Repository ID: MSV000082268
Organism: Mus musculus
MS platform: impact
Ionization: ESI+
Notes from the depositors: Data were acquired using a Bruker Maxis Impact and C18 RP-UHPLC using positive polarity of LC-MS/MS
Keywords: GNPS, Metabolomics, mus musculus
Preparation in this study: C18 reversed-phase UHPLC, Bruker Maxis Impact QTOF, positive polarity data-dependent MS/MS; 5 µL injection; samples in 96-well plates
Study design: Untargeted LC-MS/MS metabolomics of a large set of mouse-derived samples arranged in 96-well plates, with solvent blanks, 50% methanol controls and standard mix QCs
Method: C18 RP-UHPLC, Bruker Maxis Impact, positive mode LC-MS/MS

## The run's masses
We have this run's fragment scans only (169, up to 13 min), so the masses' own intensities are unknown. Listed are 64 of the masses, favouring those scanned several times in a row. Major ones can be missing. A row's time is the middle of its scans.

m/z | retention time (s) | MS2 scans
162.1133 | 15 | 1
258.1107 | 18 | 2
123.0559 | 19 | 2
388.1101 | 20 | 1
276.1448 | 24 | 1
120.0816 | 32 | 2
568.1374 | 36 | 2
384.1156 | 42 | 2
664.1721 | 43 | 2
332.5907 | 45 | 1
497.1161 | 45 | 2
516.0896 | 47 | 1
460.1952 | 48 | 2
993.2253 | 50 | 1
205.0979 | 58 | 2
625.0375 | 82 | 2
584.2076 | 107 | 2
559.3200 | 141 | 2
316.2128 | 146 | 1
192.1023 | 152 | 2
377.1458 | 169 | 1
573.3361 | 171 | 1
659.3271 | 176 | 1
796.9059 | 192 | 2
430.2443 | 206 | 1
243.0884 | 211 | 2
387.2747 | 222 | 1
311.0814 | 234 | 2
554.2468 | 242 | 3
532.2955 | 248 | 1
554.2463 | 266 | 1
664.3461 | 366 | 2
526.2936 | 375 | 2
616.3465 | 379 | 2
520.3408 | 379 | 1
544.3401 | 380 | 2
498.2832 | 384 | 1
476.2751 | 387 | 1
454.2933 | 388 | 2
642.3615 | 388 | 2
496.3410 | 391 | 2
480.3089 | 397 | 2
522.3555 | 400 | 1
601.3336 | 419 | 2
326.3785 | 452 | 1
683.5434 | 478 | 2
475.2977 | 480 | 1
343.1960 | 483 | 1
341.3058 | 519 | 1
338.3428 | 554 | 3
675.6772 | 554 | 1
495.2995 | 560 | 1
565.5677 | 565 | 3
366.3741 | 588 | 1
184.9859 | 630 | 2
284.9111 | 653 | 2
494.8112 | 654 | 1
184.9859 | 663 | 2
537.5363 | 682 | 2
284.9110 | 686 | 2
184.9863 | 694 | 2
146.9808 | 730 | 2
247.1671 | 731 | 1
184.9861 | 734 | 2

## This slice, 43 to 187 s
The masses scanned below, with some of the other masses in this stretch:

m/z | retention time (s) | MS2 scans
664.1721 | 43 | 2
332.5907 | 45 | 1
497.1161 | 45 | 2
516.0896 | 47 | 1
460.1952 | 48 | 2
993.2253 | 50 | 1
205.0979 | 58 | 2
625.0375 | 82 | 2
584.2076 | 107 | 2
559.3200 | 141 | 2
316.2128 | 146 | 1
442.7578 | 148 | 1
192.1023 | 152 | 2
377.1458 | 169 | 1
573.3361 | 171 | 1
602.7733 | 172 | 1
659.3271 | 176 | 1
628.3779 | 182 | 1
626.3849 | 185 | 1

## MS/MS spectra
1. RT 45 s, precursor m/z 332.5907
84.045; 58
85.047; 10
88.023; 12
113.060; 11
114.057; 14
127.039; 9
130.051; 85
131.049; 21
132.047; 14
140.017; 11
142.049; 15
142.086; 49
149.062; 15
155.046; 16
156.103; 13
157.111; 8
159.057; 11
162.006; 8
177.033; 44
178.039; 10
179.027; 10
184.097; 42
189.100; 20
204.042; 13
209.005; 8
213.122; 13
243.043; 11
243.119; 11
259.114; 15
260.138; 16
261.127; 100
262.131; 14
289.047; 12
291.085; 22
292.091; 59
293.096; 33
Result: By mass alone: 130.051 C5H8NO3+, 84.045 C4H6NO+.

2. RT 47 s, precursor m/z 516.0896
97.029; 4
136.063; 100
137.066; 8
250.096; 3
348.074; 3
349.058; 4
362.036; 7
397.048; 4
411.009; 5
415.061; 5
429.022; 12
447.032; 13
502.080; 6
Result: Ion C14H24N5O12P2+, likely [M+H]+ of C14H23N5O12P2; structure open. Confidence 0.76.
Peak assignments:
- 136.063 C5H6N5+
- 429.022 C10H15N4O11P2+
- 447.032 C10H17N4O12P2+
Chance of each structure for C14H23N5O12P2 [M+H]+:
- CC(O)C(O)COP(=O)(O)OP(=O)(O)OCC1OC(n2cnc3c(N)ncnc32)C(O)C1O, p=0.50
- something else, p=0.50

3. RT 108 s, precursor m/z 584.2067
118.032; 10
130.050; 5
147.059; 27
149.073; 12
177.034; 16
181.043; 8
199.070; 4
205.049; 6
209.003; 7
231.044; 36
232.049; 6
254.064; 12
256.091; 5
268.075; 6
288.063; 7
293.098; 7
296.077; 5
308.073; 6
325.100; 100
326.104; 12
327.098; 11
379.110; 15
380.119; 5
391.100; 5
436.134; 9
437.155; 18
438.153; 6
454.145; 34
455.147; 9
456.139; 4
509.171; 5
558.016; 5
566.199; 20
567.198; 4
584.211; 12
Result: Ion formula probably C21H38N5O10S2+. Confidence 0.52.
Peak assignments:
- 118.032 C4H8NOS+
- 130.050 C5H8NO3+
- 147.059 C5H11N2OS+
- 199.070 C4H15N4OS2+
- 209.003 C8H5N2O3S+
- 391.100 C15H23N2O6S2+
- 438.153 C20H28N3O4S2+
- 454.145 C15H28N5O7S2+
- 566.199 C21H36N5O9S2+
- 584.211 C21H38N5O10S2+ (precursor)

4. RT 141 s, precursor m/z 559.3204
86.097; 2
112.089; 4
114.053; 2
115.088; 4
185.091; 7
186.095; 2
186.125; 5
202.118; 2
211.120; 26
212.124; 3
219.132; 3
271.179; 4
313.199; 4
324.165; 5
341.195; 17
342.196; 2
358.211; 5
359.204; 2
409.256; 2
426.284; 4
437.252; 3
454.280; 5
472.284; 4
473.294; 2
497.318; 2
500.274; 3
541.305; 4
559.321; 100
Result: Ion C23H43N8O8+, likely [M+H]+ of C23H42N8O8; structure open. Confidence 0.73.
Peak assignments:
- 86.097 C5H12N+
- 186.125 C8H16N3O2+
- 271.179 C12H23N4O3+
- 358.211 C15H28N5O5+
- 437.252 C20H33N6O5+
- 454.280 C20H36N7O5+
- 500.274 C22H38N5O8+
- 559.321 C23H43N8O8+ (precursor)

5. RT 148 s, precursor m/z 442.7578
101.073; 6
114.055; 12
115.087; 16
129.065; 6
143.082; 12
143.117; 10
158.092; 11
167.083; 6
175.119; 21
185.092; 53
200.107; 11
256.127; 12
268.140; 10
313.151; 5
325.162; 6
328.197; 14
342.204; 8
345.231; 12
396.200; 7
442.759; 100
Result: By mass alone: 143.082 C6H11N2O2+, 115.087 C5H11N2O+, 114.055 C5H8NO2+.

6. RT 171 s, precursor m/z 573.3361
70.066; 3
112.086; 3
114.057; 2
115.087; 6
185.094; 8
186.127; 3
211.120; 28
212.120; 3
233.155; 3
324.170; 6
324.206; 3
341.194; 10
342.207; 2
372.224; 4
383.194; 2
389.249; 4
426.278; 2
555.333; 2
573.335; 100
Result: Ion C24H45N8O8+, likely [M+H]+ of C24H44N8O8; structure open. Confidence 0.73.
Peak assignments:
- 70.066 C4H8N+
- 115.087 C5H11N2O+
- 211.120 C9H15N4O2+
- 212.120 C13H14N3+
- 233.155 C15H21O2+
- 324.206 C15H26N5O3+
- 383.194 C17H27N4O6+
- 389.249 C11H33N8O7+
- 573.335 C24H45N8O8+ (precursor)

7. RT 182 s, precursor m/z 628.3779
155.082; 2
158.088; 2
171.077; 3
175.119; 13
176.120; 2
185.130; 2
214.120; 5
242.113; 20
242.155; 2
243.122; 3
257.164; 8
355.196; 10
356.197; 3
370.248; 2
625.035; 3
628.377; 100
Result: Ion C27H50N9O8+, likely [M+H]+ of C27H49N9O8; structure open. Confidence 0.79.
Peak assignments:
- 155.082 C7H11N2O2+
- 171.077 C7H11N2O3+
- 175.119 C6H15N4O2+
- 176.120 C10H14N3+
- 185.130 C9H17N2O2+
- 214.120 C9H16N3O3+
- 242.155 C16H20NO+
- 243.122 C8H15N6O3+
- 355.196 C11H27N6O7+
- 628.377 C27H50N9O8+ (precursor)

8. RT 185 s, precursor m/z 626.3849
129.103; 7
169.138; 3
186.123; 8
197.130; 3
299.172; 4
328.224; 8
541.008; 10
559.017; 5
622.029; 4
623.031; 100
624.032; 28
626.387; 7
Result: Ion C29H52N7O8+, likely [M+H]+ of C29H51N7O8; structure open. Some main peaks are unassigned, so the spectrum may be mixed.

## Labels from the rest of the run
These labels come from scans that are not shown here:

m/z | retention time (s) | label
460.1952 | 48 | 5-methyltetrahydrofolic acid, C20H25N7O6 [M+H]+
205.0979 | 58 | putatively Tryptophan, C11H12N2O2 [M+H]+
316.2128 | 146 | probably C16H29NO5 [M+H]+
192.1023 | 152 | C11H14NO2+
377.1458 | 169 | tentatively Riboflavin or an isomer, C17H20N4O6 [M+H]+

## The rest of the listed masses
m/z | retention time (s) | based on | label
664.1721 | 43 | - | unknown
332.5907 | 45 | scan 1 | unknown
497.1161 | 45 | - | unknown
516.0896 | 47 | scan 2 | probably C14H23N5O12P2 [M+H]+
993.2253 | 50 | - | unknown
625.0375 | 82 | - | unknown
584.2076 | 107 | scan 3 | tentatively C21H38N5O10S2+
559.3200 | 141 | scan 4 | probably C23H42N8O8 [M+H]+
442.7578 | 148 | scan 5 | unknown
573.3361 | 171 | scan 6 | probably C24H44N8O8 [M+H]+
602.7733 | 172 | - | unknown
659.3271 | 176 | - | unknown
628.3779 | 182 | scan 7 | probably C27H49N9O8 [M+H]+
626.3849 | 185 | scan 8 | probably C29H51N7O8 [M+H]+ (the spectrum may be mixed)